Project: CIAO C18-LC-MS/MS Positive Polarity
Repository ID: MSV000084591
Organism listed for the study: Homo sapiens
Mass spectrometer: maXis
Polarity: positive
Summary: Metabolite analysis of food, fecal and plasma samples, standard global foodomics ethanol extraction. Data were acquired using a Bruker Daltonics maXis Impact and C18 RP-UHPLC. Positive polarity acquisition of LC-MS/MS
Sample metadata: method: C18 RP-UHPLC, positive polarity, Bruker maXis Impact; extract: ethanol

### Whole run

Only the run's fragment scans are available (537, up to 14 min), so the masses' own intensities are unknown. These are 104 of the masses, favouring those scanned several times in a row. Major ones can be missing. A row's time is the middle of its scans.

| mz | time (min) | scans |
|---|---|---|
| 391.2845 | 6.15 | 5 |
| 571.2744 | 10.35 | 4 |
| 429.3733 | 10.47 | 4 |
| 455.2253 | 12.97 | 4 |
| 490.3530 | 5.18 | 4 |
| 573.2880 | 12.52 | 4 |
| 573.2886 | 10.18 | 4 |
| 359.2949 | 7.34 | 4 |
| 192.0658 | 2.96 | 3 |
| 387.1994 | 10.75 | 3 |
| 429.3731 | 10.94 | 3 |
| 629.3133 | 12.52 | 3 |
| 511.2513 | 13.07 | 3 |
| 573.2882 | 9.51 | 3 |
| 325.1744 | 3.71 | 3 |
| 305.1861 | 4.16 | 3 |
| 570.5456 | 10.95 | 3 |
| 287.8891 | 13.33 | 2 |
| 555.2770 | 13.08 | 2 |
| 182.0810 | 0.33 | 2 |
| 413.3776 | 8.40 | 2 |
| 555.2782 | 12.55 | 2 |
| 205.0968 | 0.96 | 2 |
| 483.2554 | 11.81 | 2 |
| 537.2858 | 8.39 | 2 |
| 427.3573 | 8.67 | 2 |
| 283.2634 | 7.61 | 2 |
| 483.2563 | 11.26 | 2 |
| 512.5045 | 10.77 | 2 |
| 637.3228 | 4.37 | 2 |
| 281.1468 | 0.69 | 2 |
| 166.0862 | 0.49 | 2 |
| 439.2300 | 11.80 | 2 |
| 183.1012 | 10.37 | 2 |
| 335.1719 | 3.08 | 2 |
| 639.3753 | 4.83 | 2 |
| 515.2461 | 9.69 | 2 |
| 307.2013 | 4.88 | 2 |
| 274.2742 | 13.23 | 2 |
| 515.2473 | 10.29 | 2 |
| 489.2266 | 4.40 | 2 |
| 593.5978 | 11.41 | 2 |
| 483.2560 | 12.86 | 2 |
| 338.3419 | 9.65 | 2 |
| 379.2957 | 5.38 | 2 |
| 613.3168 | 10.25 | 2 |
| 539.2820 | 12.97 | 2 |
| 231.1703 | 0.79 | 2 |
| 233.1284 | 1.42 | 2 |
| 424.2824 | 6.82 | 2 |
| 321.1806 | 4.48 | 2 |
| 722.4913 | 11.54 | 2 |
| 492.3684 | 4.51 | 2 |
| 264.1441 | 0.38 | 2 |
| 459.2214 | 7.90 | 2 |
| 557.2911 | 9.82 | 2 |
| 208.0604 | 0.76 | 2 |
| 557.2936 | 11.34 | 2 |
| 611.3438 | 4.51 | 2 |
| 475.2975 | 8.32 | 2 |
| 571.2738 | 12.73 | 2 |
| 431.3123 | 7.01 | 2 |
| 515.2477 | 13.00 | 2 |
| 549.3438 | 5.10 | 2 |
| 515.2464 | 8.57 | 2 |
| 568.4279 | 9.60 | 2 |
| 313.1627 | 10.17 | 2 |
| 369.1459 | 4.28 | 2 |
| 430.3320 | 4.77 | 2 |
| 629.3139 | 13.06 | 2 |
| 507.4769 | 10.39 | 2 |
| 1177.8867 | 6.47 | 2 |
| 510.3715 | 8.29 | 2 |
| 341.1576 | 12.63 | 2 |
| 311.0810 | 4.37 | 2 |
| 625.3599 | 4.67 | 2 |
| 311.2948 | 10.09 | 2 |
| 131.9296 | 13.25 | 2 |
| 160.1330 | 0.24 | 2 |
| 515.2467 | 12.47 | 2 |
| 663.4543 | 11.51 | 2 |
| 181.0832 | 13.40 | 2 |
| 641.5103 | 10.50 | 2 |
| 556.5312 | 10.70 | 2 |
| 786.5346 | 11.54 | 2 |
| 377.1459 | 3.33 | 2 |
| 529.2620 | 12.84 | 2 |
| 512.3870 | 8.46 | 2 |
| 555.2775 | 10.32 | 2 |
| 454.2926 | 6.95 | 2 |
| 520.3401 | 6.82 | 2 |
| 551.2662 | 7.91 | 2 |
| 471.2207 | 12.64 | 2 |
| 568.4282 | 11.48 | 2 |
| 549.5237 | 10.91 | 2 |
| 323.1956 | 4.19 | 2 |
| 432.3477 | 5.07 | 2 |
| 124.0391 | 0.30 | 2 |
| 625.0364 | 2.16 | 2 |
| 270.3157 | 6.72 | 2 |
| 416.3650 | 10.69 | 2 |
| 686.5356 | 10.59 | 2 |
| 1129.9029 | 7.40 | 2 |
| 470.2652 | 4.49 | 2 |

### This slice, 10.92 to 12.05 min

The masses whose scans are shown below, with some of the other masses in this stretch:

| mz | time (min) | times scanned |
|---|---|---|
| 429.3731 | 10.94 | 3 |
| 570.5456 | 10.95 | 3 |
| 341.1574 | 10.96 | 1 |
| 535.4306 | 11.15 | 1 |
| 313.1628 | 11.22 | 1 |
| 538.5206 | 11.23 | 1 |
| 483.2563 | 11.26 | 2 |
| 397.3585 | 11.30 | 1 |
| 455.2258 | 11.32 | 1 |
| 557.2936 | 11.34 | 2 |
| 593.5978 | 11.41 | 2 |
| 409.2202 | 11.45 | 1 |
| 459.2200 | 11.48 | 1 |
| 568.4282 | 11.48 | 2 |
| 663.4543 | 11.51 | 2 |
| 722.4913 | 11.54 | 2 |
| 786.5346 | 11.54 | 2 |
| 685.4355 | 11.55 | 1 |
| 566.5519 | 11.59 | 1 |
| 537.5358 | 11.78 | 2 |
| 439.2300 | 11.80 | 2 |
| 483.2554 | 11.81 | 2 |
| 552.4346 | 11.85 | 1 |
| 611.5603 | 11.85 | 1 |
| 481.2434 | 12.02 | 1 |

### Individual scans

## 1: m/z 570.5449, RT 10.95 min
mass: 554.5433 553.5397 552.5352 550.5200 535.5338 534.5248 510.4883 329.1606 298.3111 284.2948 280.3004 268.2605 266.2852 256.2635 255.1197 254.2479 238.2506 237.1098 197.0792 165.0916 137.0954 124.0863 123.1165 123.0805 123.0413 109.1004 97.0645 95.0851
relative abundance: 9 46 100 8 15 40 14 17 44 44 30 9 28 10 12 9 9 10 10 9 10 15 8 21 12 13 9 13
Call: Probably Cer 35:0;O3, C35H71NO4, as [M+H]+.
Assigned peaks: 95.0851 C7H11+; 97.0645 C6H9O+; 109.1004 C8H13+; 123.1165 C9H15+; 137.0954 C9H13O+; 165.0916 C10H13O2+; 254.2479 C16H32NO+; 256.2635 C16H34NO+; 284.2948 C18H38NO+; 510.4883 C32H64NO3+ loss of C3H8O; 534.5248 C35H68NO2+ loss of 2 H2O; 552.5352 C35H70NO3+ loss of H2O

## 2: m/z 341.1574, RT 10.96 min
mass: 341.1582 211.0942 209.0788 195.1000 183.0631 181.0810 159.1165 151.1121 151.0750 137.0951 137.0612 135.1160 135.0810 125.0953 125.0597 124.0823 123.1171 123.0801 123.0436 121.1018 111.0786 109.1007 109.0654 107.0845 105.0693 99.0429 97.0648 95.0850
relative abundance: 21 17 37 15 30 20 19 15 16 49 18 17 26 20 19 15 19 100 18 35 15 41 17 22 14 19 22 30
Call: Ion formula probably C15H26NaO7+. This ion alone may not settle the call.
Assigned peaks: 95.0850 C7H11+; 97.0648 C6H9O+; 105.0693 C8H9+; 107.0845 C8H11+; 109.0654 C7H9O+; 109.1007 C8H13+; 111.0786 C5H12NaO+; 123.1171 C9H15+; 125.0597 C7H9O2+; 125.0953 C8H13O+; 135.0810 C9H11O+; 135.1160 C10H15+; 137.0951 C9H13O+; 151.0750 C9H11O2+; 151.1121 C10H15O+; 159.1165 C12H15+; 183.0631 C7H12NaO4+; 211.0942 C9H16NaO4+; 341.1582 precursor

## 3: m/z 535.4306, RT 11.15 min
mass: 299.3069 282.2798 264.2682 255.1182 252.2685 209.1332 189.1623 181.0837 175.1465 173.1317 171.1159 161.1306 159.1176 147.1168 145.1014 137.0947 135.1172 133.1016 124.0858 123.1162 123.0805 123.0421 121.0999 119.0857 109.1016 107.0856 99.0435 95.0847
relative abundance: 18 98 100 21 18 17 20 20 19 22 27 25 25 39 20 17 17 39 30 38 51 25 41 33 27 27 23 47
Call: Fragments with one fitting formula: 173.1317 C13H17+, 147.1168 C11H15+, 145.1014 C11H13+, 123.1162 C9H15+, 119.0857 C9H11+, 107.0856 C8H11+, 99.0435 C5H7O2+. Formula: undetermined. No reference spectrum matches.

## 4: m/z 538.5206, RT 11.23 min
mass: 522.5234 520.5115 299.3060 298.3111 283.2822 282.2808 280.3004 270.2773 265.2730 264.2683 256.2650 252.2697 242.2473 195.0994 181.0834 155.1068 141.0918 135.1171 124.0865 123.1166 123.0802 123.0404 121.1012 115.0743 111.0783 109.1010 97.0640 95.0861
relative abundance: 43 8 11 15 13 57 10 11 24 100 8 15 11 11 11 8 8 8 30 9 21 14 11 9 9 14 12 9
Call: A weak lead: Cer 34:1;O2, C34H67NO3, [M+H]+.

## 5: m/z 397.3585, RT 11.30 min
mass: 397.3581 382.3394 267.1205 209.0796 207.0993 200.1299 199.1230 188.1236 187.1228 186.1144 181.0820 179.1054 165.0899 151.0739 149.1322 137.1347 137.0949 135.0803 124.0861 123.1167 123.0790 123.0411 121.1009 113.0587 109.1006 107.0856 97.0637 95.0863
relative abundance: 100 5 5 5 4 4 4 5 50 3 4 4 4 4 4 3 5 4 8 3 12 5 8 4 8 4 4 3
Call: Fragments with one fitting formula: 149.1322 C11H17+, 135.0803 C9H11O+, 123.1167 C9H15+, 109.1006 C8H13+, 107.0856 C8H11+. Tentative formulas, best first: C27H45N2+, score 0.19. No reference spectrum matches.

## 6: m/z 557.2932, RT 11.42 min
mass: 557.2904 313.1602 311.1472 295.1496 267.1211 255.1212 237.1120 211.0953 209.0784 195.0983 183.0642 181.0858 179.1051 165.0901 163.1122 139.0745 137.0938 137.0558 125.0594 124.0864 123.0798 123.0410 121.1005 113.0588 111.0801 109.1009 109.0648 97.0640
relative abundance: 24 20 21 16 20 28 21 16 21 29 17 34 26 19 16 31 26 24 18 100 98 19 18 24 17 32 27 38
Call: Fragments with one fitting formula: 125.0594 C7H9O2+, 124.0864 C6H10N3+, 111.0801 C7H11O+, 109.1009 C8H13+, 109.0648 C7H9O+. Formula: undetermined. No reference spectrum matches.

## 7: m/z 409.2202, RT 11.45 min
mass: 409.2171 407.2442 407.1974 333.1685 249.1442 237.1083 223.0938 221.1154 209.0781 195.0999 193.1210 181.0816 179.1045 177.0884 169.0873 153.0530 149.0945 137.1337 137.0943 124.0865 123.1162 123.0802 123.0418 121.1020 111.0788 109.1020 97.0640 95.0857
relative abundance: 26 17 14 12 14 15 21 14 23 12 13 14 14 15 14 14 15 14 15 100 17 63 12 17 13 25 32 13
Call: Fragments with one fitting formula: 124.0865 C6H10N3+, 123.1162 C9H15+, 95.0857 C7H11+. Formula: undetermined. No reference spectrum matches.

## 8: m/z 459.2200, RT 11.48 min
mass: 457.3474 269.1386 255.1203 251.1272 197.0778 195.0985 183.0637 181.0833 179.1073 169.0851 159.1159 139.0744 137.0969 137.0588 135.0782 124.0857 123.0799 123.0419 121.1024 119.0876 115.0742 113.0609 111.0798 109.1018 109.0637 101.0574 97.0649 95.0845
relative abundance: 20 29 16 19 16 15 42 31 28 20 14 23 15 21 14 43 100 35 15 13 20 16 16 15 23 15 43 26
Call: Ion formula probably C20H36NaO10+. This ion alone may not settle the call.
Assigned peaks: 95.0845 C7H11+; 97.0649 C6H9O+; 109.0637 C7H9O+; 109.1018 C8H13+; 111.0798 C7H11O+; 115.0742 C6H11O2+; 135.0782 C7H12NaO+; 139.0744 C8H11O2+; 159.1159 C12H15+; 169.0851 C9H13O3+; 179.1073 C11H15O2+; 251.1272 C14H19O4+; 269.1386 C14H21O5+

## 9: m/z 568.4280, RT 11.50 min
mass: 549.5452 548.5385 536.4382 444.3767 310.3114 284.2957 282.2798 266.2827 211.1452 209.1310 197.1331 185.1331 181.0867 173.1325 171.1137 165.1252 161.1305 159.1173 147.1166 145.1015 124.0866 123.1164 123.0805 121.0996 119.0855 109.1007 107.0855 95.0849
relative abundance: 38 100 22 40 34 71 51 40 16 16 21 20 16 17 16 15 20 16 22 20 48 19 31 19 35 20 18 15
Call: Fragments with one fitting formula: 173.1325 C13H17+, 147.1166 C11H15+, 124.0866 C6H10N3+, 123.1164 C9H15+, 119.0855 C9H11+, 109.1007 C8H13+, 107.0855 C8H11+, 95.0849 C7H11+. Formula: undetermined. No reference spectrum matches.

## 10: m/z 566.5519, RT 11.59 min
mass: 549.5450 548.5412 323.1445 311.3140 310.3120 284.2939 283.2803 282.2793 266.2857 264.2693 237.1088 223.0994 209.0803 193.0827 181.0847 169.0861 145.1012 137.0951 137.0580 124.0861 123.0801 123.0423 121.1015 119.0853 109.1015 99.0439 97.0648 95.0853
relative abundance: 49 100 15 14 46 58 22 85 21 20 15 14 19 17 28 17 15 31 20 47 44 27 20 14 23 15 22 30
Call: Ion formula probably C36H72NO3+.

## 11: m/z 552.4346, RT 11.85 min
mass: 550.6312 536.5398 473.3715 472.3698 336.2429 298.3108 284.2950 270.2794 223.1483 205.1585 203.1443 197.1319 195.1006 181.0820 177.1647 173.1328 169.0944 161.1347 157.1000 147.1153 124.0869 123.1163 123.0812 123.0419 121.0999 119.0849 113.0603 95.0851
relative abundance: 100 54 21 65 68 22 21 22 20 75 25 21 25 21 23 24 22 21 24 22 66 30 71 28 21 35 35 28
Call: Fragments with one fitting formula: 124.0869 C6H10N3+, 123.1163 C9H15+, 119.0849 C9H11+, 95.0851 C7H11+. Formula: undetermined. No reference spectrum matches.

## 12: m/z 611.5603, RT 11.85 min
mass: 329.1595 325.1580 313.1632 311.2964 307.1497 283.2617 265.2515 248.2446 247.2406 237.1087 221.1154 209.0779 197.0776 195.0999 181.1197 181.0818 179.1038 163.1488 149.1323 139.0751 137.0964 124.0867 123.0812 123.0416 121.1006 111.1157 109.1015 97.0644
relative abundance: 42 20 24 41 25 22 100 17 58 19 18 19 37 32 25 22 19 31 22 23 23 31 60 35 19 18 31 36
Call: Ion formula probably C38H75O5+. This scan alone may not settle the call.

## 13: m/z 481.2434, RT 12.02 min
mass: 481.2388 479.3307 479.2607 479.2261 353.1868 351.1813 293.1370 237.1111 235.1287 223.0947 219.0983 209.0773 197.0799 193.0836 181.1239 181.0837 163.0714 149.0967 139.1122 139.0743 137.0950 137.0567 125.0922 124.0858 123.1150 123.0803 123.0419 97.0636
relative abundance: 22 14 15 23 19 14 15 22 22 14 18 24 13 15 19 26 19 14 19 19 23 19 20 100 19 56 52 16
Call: Formula: undetermined. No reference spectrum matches.

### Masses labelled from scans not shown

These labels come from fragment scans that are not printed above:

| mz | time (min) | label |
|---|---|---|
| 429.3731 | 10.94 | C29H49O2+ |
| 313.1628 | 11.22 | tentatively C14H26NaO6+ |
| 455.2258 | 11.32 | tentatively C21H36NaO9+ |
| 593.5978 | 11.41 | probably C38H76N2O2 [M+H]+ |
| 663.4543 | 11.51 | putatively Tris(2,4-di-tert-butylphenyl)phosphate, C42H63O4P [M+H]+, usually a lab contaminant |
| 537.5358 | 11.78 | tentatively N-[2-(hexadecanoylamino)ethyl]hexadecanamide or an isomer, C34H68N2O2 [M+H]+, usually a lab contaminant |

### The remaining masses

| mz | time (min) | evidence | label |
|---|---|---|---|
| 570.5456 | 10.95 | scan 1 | likely Cer 35:0;O3, C35H71NO4 [M+H]+ |
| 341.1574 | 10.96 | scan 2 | tentatively C15H26NaO7+ |
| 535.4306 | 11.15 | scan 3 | unknown |
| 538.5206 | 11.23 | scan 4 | tentatively Cer 34:1;O2, C34H67NO3 [M+H]+ |
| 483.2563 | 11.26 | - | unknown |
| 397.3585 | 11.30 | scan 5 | unknown |
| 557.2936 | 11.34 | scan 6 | unknown |
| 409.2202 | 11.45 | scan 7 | unknown |
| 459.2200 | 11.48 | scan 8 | tentatively C20H36NaO10+ |
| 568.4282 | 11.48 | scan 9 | unknown |
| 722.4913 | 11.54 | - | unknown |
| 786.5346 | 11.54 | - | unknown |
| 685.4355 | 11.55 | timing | probably [M+Na]+ of the molecule that gives 663.4543 (putatively Tris(2,4-di-tert-butylphenyl)phosphate), usually a lab contaminant |
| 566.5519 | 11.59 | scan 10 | tentatively C36H72NO3+ |
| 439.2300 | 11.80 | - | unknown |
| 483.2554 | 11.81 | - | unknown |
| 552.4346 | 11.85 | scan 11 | unknown |
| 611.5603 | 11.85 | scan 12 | tentatively C38H75O5+ |
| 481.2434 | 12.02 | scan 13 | unknown |

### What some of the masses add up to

- At 11.51 min, 2 masses probably come from one molecule, putatively Tris(2,4-di-tert-butylphenyl)phosphate (C42H63O4P), usually a lab contaminant: 663.4543 [M+H]+ and 685.4355 [M+Na]+.